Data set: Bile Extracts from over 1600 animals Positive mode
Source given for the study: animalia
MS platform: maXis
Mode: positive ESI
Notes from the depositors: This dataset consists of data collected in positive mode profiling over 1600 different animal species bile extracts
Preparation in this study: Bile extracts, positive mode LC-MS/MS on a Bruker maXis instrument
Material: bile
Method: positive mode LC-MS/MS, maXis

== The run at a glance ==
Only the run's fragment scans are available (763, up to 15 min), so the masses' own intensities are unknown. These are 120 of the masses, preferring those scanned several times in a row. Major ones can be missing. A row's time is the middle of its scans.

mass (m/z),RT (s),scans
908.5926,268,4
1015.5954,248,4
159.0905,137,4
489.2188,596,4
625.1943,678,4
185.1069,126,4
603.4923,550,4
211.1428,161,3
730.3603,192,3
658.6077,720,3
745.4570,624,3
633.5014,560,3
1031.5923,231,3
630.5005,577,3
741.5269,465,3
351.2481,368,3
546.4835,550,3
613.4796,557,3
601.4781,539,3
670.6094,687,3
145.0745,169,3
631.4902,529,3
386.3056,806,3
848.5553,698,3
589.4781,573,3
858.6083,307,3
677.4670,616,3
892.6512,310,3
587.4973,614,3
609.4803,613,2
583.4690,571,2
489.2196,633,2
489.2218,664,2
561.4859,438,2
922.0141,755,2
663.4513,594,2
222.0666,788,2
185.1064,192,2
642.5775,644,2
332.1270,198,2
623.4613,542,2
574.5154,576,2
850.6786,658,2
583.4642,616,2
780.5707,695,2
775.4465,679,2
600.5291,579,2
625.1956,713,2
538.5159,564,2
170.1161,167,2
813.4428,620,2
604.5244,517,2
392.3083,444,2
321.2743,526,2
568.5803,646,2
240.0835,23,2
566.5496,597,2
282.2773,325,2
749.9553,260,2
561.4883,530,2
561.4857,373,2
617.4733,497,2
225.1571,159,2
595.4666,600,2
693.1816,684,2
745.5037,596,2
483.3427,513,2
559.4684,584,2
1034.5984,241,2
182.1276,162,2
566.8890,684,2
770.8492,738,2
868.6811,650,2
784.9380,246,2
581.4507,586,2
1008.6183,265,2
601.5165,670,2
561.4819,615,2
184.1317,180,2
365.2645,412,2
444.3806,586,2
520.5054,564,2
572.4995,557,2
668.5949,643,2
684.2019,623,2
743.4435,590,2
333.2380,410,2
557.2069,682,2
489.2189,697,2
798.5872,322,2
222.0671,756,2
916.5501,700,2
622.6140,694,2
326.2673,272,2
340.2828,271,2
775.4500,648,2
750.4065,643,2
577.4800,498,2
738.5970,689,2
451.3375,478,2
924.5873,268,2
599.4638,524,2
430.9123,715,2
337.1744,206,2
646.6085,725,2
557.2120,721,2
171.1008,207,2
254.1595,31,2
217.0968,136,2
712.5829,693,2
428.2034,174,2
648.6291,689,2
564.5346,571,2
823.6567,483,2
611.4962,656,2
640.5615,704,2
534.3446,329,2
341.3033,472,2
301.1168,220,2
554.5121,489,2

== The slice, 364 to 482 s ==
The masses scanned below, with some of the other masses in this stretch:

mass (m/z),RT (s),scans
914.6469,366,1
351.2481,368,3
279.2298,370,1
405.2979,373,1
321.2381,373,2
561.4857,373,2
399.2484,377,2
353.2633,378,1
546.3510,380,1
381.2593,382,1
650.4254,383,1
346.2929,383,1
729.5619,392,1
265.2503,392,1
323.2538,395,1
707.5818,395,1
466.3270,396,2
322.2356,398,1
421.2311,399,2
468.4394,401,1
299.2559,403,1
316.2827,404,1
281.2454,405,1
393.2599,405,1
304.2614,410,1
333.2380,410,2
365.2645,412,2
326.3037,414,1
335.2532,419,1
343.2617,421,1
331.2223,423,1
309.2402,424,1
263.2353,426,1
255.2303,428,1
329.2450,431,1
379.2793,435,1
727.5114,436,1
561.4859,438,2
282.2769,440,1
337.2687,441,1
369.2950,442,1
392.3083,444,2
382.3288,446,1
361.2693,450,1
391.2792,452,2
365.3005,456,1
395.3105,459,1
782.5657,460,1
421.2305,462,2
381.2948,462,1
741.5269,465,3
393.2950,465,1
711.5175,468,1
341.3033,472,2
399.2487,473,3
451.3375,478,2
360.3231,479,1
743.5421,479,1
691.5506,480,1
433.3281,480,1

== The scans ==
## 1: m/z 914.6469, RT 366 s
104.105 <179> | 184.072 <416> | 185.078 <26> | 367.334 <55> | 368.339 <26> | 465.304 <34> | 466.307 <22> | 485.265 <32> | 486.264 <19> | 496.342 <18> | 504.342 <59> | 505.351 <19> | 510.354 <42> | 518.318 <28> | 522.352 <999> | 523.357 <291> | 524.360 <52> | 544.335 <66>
Tentative composition C50H93NO11P+. Confidence 0.54.
Peak formulas, by exact mass: 104.105: C5H14NO+ | 184.072: C5H15NO4P+ | 367.334: C27H43+ | 504.342: C26H51NO6P+ | 522.352: C26H53NO7P+ | 544.335: C28H51NO7P+

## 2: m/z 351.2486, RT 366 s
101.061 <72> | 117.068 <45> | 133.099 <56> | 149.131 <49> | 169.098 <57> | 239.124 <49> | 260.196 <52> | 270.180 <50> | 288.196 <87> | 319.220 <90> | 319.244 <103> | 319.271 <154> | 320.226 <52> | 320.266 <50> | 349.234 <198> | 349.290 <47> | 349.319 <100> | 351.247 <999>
Tentative composition C21H35O4+. The call may need more than this one scan.

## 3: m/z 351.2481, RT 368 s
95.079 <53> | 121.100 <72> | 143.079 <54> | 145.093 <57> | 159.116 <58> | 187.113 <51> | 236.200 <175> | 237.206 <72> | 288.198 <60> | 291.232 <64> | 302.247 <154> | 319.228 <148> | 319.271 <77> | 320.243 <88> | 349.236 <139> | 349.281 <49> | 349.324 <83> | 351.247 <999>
Low-mass fragments fit 159.116 C12H15+.

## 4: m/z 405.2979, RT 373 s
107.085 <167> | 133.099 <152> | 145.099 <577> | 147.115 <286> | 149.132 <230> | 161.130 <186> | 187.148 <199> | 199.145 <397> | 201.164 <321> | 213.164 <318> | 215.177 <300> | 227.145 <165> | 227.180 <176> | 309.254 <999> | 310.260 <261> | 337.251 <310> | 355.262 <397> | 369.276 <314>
[M+H]+ of C25H40O4. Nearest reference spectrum methyl (3alpha)-3-hydroxy-12-oxocholan-24-oate, COC(=O)CCC(C)C1CCC2C3CCC4CC(O)CCC4(C)C3CC(=O)C12C; the fit is partial, so an isomer is as likely.
Peak formulas, by exact mass: 107.085: C8H11+ | 133.099: C10H13+ | 145.099: C11H13+ | 147.115: C11H15+ | 149.132: C11H17+ | 161.130: C12H17+ | 187.148: C14H19+ | 199.145: C15H19+ | 201.164: C15H21+ | 213.164: C16H21+ loss of C9H20O4 | 215.177: C16H23+ loss of C9H18O4 | 227.180: C17H23+ loss of C8H18O4 | 309.254: C23H33+ | 337.251: C24H33O+ | 355.262: C24H35O2+ | 369.276: C25H37O2+ loss of 2 H2O

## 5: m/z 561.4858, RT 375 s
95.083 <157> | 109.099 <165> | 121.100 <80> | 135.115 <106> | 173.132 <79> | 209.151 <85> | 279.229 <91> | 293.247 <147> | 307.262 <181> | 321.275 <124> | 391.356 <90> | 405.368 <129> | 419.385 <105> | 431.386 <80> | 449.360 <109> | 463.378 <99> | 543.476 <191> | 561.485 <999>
Tentative composition C36H65O4+. Confidence 0.76. Class: Fatty Acyls.
Peak formulas, by exact mass: 109.099: C8H13+ | 121.100: C9H13+ | 135.115: C10H15+ | 173.132: C13H17+ | 209.151: C13H21O2+ | 279.229: C18H31O2+ | 293.247: C19H33O2+ | 307.262: C20H35O2+ | 321.275: C21H37O2+ | 391.356: C26H47O2+ loss of C10H18O2 | 405.368: C27H49O2+ loss of C9H16O2 | 419.385: C28H51O2+ loss of C8H14O2 | 431.386: C29H51O2+ loss of C7H14O2 | 449.360: C28H49O4+ loss of C8H16 | 463.378: C29H51O4+ loss of C7H14 | 543.476: C36H63O3+ loss of H2O | 561.485: C36H65O4+ (precursor)

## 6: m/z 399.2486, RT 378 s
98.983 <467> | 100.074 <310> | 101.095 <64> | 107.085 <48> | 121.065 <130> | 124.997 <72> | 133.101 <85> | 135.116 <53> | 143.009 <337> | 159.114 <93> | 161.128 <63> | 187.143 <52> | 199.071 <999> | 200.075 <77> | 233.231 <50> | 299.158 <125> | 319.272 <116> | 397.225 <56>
Likely Tri(butoxyethyl)phosphate, CCCCOCCOP(=O)(OCCOCCCC)OCCOCCCC (C18H39O7P, [M+H]+). Confidence 0.82.
Structure candidates for C18H39O7P [M+H]+, most likely first: 0.82 Tri(butoxyethyl)phosphate, CCCCOCCOP(=O)(OCCOCCCC)OCCOCCCC | 0.04 tris[2-(2-methylpropoxy)ethyl] phosphate, CC(C)COCCOP(=O)(OCCOCC(C)C)OCCOCC(C)C | 0.04 tris[1-(2-methylpropoxy)ethyl] phosphate, CC(C)COC(C)OP(=O)(OC(C)OCC(C)C)OC(C)OCC(C)C | 0.10 none of these
Peak formulas, by exact mass: 98.983: H4O4P+ | 101.095: C6H13O+ | 107.085: C8H11+ | 121.065: C8H9O+ | 124.997: C2H6O4P+ | 133.101: C10H13+ | 135.116: C10H15+ | 143.009: C2H8O5P+ | 159.114: C12H15+ | 199.071: C6H16O5P+ | 299.158: C12H28O6P+ loss of C6H12O

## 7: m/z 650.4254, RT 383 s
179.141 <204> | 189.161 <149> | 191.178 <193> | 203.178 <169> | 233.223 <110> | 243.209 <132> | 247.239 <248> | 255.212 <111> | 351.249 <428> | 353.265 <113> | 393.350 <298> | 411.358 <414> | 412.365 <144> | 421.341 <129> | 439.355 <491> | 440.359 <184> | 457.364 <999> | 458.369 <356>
Tentative composition C36H60NO9+. Confidence 0.52.
Peak formulas, by exact mass: 179.141: C12H19O+ | 189.161: C14H21+ | 191.178: C14H23+ | 203.178: C15H23+ | 233.223: C17H29+ | 243.209: C18H27+ | 247.239: C18H31+ | 351.249: C21H35O4+ | 353.265: C21H37O4+ | 393.350: C29H45+ | 411.358: C29H47O+ | 421.341: C30H45O+ | 439.355: C30H47O2+ | 457.364: C30H49O3+ loss of C6H11NO6

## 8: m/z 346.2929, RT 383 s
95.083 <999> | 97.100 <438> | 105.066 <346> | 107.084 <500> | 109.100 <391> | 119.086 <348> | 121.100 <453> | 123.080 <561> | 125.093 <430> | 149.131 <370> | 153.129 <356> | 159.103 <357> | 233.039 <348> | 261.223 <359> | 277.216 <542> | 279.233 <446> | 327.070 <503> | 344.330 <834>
Low-mass fragments fit 97.100 C7H13+.

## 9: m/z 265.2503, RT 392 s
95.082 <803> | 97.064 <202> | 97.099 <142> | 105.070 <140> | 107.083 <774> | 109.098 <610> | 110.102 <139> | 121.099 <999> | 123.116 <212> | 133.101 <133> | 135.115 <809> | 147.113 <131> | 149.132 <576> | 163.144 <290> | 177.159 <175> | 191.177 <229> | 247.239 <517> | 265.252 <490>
Tentative composition C18H33O+. Confidence 0.80.
Peak formulas, by exact mass: 97.064: C6H9O+ loss of C12H24 | 97.099: C7H13+ loss of C11H20O | 105.070: C8H9+ | 107.083: C8H11+ loss of C10H22O | 121.099: C9H13+ loss of C9H20O | 123.116: C9H15+ loss of C9H18O | 133.101: C10H13+ | 135.115: C10H15+ loss of C8H18O | 149.132: C11H17+ loss of C7H16O | 191.177: C14H23+ loss of C4H10O | 247.239: C18H31+ loss of H2O | 265.252: C18H33O+ (precursor)

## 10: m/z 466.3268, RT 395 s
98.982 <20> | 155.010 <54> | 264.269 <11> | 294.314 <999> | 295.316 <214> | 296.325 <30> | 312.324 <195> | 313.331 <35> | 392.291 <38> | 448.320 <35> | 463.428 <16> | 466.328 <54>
C23H49NO6P+; most likely C23H48NO6P as [M+H]+. No structure assigned. Confidence 0.98. Class: Glycerophospholipids.
Structure candidates for C23H48NO6P [M+H]+, most likely first: 0.09 CCCCCCCCC=CCCCCCCCCNCCOP(=O)(O)OCC(O)CO (in silico) | 0.91 none of these
Peak formulas, by exact mass: 155.010: C3H8O5P+ | 294.314: C20H40N+ loss of C3H9O6P | 312.324: C20H42NO+ loss of C3H7O5P | 466.328: C23H49NO6P+ (precursor)

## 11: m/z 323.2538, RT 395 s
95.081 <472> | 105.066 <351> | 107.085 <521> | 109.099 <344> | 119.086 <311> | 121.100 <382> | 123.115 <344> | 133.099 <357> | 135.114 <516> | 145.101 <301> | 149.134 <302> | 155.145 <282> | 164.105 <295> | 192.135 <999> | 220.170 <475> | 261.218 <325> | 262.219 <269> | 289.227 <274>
Low-mass fragments fit 107.085 C8H11+.

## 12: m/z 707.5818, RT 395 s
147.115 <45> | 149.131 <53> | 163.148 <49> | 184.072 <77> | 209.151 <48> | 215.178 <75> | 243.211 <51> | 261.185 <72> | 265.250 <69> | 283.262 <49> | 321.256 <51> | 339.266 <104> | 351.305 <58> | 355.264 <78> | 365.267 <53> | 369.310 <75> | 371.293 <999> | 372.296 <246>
Tentative formulas, best first: C43H79O7+ 0.40.

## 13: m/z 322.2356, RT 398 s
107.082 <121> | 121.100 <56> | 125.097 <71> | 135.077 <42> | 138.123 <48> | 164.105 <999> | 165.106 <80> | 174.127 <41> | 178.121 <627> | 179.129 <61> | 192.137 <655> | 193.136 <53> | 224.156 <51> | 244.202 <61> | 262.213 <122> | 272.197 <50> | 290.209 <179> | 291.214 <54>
Ion formula C19H32NO3+; adduct and structure open. Confidence 0.93.
Peak formulas, by exact mass: 121.100: C9H13+ | 125.097: C8H13O+ loss of C11H19NO2 | 164.105: C10H14NO+ loss of C9H18O2 | 174.127: C12H16N+ loss of C7H16O3 | 178.121: C11H16NO+ loss of C8H16O2 | 192.137: C12H18NO+ loss of C7H14O2 | 262.213: C17H28NO+ loss of C2H4O2 | 272.197: C18H26NO+ | 290.209: C18H28NO2+ loss of CH4O

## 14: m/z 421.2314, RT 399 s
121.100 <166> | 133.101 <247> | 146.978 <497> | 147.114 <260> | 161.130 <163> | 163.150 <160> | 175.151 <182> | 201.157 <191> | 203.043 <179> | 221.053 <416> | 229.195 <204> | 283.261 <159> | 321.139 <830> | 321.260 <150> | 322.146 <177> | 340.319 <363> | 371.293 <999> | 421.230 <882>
Tentative composition C18H39NaO7P+. Confidence 0.84.
Peak formulas, by exact mass: 121.100: C9H13+ | 133.101: C10H13+ | 203.043: C6H13NaO4P+ | 221.053: C6H15NaO5P+ | 229.195: C17H25+ | 321.139: C12H27NaO6P+ loss of C6H12O | 421.230: C18H39NaO7P+ (precursor)

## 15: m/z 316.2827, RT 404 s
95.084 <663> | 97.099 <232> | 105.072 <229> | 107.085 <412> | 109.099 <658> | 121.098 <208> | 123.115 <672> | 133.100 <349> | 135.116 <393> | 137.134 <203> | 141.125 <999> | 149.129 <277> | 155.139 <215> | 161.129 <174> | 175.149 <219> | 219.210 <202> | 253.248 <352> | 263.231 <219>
C18H38NO3+; most likely C18H34O3 as [M+NH4]+. No structure assigned. Confidence 0.95. Class: Fatty Acyls.
Structure candidates for C18H34O3 [M+NH4]+, most likely first: 0.48 10-Oxooctadecanoic acid, CCCCCCCCC(=O)CCCCCCCCC(=O)O | 0.03 9-Oxooctadecanoic acid, CCCCCCCCCC(=O)CCCCCCCC(=O)O | 0.49 none of these
Peak formulas, by exact mass: 95.084: C7H11+ | 107.085: C8H11+ | 109.099: C8H13+ | 123.115: C9H15+ | 133.100: C10H13+ | 135.116: C10H15+ | 141.125: C9H17O+ loss of C9H21NO2 | 219.210: C16H27+

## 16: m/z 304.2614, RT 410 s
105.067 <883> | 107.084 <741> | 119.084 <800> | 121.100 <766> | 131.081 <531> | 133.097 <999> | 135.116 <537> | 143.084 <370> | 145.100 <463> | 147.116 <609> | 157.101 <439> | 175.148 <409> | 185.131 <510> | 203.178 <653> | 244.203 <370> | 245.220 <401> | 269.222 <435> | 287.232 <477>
A weak lead: FA 20:4 amide, C20H33NO, [M+H]+. Confidence 0.66.
Peak formulas, by exact mass: 107.084: C8H11+ loss of C12H23NO | 119.084: C9H11+ loss of C11H23NO | 121.100: C9H13+ loss of C11H21NO | 135.116: C10H15+ loss of C10H19NO | 143.084: C11H11+ | 145.100: C11H13+ loss of C9H21NO | 147.116: C11H15+ loss of C9H19NO | 157.101: C12H13+ | 175.148: C13H19+ loss of C7H15NO | 203.178: C15H23+ loss of C5H11NO | 244.203: C17H26N+ loss of C3H8O | 269.222: C20H29+ loss of H2O + NH3 | 287.232: C20H31O+ loss of NH3

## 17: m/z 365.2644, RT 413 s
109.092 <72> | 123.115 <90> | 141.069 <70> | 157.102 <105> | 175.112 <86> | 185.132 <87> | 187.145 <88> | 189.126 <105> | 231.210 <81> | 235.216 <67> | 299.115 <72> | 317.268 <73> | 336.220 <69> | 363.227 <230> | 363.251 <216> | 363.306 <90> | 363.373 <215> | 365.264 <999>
Low-mass fragments fit 141.069 C11H9+.

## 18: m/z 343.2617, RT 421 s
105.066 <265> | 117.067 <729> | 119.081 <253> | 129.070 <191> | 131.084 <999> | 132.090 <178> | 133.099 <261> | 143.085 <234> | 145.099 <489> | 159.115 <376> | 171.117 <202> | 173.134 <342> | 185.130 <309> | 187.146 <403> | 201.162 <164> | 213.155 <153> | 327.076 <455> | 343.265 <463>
Ion formula C23H35O2+; adduct and structure open. Confidence 1.00.
Peak formulas, by exact mass: 129.070: C10H9+ | 131.084: C10H11+ | 133.099: C10H13+ | 143.085: C11H11+ | 145.099: C11H13+ loss of C12H22O2 | 159.115: C12H15+ loss of C11H20O2 | 171.117: C13H15+ loss of C10H20O2 | 185.130: C14H17+ loss of C9H18O2 | 187.146: C14H19+ loss of C9H16O2 | 201.162: C15H21+ loss of C8H14O2

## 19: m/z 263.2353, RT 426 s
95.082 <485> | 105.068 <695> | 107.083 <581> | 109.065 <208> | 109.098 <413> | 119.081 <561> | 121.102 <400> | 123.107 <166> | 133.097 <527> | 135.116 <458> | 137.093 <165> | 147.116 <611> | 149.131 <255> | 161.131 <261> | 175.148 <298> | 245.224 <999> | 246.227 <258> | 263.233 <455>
Ion formula C18H31O+; adduct and structure open. Confidence 1.00.
Peak formulas, by exact mass: 105.068: C8H9+ loss of C10H22O | 107.083: C8H11+ loss of C10H20O | 109.065: C7H9O+ loss of C11H22 | 121.102: C9H13+ loss of C9H18O | 135.116: C10H15+ loss of C8H16O | 137.093: C9H13O+ loss of C9H18 | 147.116: C11H15+ loss of C7H16O | 149.131: C11H17+ loss of C7H14O | 161.131: C12H17+ loss of C6H14O | 175.148: C13H19+ loss of C5H12O | 245.224: C18H29+ loss of H2O | 263.233: C18H31O+ (precursor)

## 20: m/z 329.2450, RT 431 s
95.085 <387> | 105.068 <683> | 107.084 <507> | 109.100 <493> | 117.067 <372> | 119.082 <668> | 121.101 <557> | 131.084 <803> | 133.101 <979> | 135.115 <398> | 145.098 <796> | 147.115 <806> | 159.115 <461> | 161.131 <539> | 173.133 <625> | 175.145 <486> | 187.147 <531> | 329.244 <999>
Ion formula C22H33O2+; adduct and structure open. Confidence 1.00.
Peak formulas, by exact mass: 95.085: C7H11+ | 105.068: C8H9+ | 107.084: C8H11+ | 109.100: C8H13+ | 121.101: C9H13+ | 131.084: C10H11+ loss of C12H22O2 | 133.101: C10H13+ loss of C12H20O2 | 135.115: C10H15+ loss of C12H18O2 | 145.098: C11H13+ loss of C11H20O2 | 147.115: C11H15+ loss of C11H18O2 | 159.115: C12H15+ loss of C10H18O2 | 161.131: C12H17+ loss of C10H16O2 | 173.133: C13H17+ loss of C9H16O2 | 175.145: C13H19+ loss of C9H14O2 | 187.147: C14H19+ loss of C8H14O2 | 329.244: C22H33O2+ (precursor)

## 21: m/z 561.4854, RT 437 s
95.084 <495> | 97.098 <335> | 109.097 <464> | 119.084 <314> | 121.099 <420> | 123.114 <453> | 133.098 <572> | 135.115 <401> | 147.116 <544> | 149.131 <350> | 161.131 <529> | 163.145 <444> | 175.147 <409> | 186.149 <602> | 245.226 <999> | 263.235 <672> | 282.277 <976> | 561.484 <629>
Ion formula C36H65O4+; adduct and structure open. Confidence 0.94.
Peak formulas, by exact mass: 95.084: C7H11+ | 119.084: C9H11+ | 121.099: C9H13+ | 135.115: C10H15+ | 147.116: C11H15+ | 149.131: C11H17+ | 161.131: C12H17+ | 163.145: C12H19+ | 175.147: C13H19+ | 245.226: C18H29+ | 263.235: C18H31O+ | 561.484: C36H65O4+ (precursor)

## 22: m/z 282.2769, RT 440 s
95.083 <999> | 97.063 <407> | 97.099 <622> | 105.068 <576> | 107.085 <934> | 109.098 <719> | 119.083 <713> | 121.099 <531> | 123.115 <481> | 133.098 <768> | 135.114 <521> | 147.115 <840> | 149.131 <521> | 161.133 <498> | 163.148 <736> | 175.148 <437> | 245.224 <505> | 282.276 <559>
Ion formula C18H36NO+; adduct and structure open. Confidence 0.95.
Peak formulas, by exact mass: 95.083: C7H11+ loss of C11H25NO | 97.063: C6H9O+ loss of C12H27N | 97.099: C7H13+ loss of C11H23NO | 105.068: C8H9+ | 107.085: C8H11+ | 119.083: C9H11+ | 121.099: C9H13+ | 123.115: C9H15+ loss of C9H21NO | 135.114: C10H15+ | 147.115: C11H15+ | 149.131: C11H17+ | 282.276: C18H36NO+ (precursor)

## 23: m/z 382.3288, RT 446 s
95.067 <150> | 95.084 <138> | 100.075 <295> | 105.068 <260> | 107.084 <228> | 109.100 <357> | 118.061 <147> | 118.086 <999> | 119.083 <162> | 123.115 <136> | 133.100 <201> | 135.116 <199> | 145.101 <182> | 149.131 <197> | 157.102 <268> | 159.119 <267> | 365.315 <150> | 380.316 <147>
Ion formula C23H44NO3+; adduct and structure open. Confidence 0.91.
Peak formulas, by exact mass: 95.084: C7H11+ | 100.075: C5H10NO+ | 105.068: C8H9+ | 107.084: C8H11+ | 109.100: C8H13+ | 118.086: C5H12NO2+ | 123.115: C9H15+ | 133.100: C10H13+ | 135.116: C10H15+ | 145.101: C11H13+ | 149.131: C11H17+

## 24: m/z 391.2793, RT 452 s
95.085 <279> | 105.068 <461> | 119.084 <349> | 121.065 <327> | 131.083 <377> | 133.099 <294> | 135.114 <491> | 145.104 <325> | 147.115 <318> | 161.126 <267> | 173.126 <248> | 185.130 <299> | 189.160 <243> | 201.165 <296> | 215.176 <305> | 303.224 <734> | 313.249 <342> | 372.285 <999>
Tentative composition C24H39O4+.

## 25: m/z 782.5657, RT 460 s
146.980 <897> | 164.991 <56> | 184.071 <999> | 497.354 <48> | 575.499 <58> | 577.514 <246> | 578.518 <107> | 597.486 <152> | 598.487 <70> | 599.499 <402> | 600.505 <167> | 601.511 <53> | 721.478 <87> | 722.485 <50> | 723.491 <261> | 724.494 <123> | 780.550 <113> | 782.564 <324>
Ion formula C42H82NNaO8P+; adduct and structure open. Confidence 1.00.
Peak formulas, by exact mass: 146.980: C2H5NaO4P+ | 164.991: C2H7NaO5P+ | 497.354: C25H54O7P+ | 723.491: C39H73NaO8P+ loss of C3H9N | 782.564: C42H82NNaO8P+ (precursor)

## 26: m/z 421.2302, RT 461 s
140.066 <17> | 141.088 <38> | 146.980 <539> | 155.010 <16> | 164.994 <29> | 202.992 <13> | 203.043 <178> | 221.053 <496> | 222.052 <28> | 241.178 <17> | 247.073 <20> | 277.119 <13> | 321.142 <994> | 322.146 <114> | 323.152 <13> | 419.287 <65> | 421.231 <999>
C18H39NaO7P+; most likely C18H39O7P as [M+Na]+. No structure assigned. Confidence 0.99. Class: Organic phosphoric acids and derivatives.
Structure candidates for C18H39O7P [M+Na]+, most likely first: 0.17 Tri(butoxyethyl)phosphate, CCCCOCCOP(=O)(OCCOCCCC)OCCOCCCC | 0.83 none of these
Peak formulas, by exact mass: 146.980: C2H5NaO4P+ | 203.043: C6H13NaO4P+ | 321.142: C12H27NaO6P+ loss of C6H12O | 421.231: C18H39NaO7P+ (precursor)

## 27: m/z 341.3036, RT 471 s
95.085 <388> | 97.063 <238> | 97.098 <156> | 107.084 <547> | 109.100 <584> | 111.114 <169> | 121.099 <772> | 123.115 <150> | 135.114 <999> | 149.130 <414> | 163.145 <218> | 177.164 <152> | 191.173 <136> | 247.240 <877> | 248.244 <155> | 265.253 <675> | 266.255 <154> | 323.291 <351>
C21H41O3+; most likely C21H40O3 as [M+H]+. No structure assigned. Confidence 0.88. Class: Fatty Acyls.
Peak formulas, by exact mass: 95.085: C7H11+ | 97.063: C6H9O+ | 107.084: C8H11+ | 109.100: C8H13+ | 121.099: C9H13+ | 123.115: C9H15+ | 135.114: C10H15+ | 149.130: C11H17+ | 163.145: C12H19+ | 177.164: C13H21+ | 247.240: C18H31+ | 265.253: C18H33O+ loss of C3H8O2 | 323.291: C21H39O2+ loss of H2O

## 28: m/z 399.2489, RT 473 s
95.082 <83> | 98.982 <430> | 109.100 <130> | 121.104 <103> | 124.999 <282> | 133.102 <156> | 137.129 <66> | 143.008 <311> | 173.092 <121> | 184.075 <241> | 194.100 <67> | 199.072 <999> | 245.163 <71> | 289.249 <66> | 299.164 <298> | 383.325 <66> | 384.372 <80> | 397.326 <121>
[M+H]+ of C18H39O7P; best candidate, uncertain: Tri(butoxyethyl)phosphate, CCCCOCCOP(=O)(OCCOCCCC)OCCOCCCC. Confidence 0.58.
Structure candidates for C18H39O7P [M+H]+, most likely first: 0.68 Tri(butoxyethyl)phosphate, CCCCOCCOP(=O)(OCCOCCCC)OCCOCCCC | 0.17 tris[1-(2-methylpropoxy)ethyl] phosphate, CC(C)COC(C)OP(=O)(OC(C)OCC(C)C)OC(C)OCC(C)C | 0.15 none of these
Peak formulas, by exact mass: 98.982: H4O4P+ | 109.100: C8H13+ | 124.999: C2H6O4P+ | 143.008: C2H8O5P+ | 199.072: C6H16O5P+

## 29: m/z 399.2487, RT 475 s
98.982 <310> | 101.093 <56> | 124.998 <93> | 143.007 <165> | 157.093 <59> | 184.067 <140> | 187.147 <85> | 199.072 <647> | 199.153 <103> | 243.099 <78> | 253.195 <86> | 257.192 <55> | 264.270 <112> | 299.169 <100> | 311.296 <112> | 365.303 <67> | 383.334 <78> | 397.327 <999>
Tentative composition C18H40O7P+.

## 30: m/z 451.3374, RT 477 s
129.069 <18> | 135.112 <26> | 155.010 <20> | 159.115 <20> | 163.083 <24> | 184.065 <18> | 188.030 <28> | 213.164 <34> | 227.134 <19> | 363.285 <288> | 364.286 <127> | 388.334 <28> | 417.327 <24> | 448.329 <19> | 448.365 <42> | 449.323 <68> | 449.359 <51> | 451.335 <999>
Unassigned.

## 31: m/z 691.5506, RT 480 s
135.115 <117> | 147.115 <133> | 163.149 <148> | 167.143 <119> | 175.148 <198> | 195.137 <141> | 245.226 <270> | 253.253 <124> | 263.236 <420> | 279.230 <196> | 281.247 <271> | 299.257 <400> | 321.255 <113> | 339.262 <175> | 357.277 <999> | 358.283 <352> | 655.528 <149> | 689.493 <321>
Precursor loses 2 H2O to 655.528. Low-mass fragments fit 167.143 C11H19O+, 163.149 C12H19+. Tentative formulas, best first: C42H75O7+ 0.26.

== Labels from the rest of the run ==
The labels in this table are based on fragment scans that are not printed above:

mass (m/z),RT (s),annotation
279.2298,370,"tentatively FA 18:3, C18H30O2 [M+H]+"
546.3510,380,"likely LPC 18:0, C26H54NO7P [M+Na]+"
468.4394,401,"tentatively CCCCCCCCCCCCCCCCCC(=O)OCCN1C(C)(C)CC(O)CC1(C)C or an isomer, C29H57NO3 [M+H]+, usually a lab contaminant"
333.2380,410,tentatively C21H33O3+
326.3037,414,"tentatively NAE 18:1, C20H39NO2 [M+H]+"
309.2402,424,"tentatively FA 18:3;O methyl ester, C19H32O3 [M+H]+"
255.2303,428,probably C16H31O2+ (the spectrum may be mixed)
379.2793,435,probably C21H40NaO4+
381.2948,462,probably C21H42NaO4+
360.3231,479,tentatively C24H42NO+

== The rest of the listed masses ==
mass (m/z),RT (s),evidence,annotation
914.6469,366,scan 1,tentatively C50H93NO11P+
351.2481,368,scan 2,tentatively C21H35O4+
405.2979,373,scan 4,"tentatively methyl (3alpha)-3-hydroxy-12-oxocholan-24-oate or an isomer, C25H40O4 [M+H]+"
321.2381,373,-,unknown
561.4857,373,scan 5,tentatively C36H65O4+
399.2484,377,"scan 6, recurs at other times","likely Tri(butoxyethyl)phosphate, C18H39O7P [M+H]+, usually a lab contaminant (perhaps background, or a peak's tail)"
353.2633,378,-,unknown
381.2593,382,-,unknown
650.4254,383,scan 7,tentatively C36H60NO9+
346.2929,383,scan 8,unknown
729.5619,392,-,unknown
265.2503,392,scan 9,tentatively C18H33O+
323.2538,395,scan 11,unknown
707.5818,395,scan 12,unknown
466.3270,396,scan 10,probably C23H48NO6P [M+H]+
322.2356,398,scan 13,C19H32NO3+
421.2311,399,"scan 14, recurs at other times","tentatively C18H39NaO7P+ (perhaps background, or a peak's tail)"
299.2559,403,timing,probably [M+H]+ of the molecule that gives 316.2827 (C18H34O3)
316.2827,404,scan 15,probably C18H34O3 [M+NH4]+
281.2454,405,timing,probably [M+H-H2O]+ of the molecule that gives 316.2827 (C18H34O3)
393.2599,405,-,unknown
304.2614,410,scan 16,"tentatively FA 20:4 amide, C20H33NO [M+H]+"
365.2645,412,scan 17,unknown
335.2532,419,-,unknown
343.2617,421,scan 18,C23H35O2+
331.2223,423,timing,probably [M+Na]+ of the molecule that gives 309.2402 (tentatively FA 18:3;O methyl ester)
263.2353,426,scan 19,C18H31O+
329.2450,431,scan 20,C22H33O2+
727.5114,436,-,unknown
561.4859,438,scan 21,C36H65O4+
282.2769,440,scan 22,C18H36NO+
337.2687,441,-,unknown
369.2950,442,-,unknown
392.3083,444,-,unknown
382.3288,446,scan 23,C23H44NO3+
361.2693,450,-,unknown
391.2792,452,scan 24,tentatively C24H39O4+
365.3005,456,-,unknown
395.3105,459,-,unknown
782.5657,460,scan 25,C42H82NNaO8P+
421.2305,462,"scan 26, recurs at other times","probably C18H39O7P [M+Na]+ (perhaps background, or a peak's tail)"
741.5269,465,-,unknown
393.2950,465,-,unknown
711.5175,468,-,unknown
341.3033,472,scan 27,probably C21H40O3 [M+H]+
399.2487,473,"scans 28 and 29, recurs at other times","tentatively Tri(butoxyethyl)phosphate, C18H39O7P [M+H]+, usually a lab contaminant (perhaps background, or a peak's tail)"
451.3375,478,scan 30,unknown
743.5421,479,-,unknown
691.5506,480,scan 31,unknown
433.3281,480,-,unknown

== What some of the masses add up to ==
- At 404 s, 3 masses probably come from one molecule, C18H34O3: 316.2827 [M+NH4]+, 299.2559 [M+H]+ and 281.2454 [M+H-H2O]+.
- At 424 s, 2 masses probably come from one molecule, tentatively FA 18:3;O methyl ester (C19H32O3): 309.2402 [M+H]+ and 331.2223 [M+Na]+.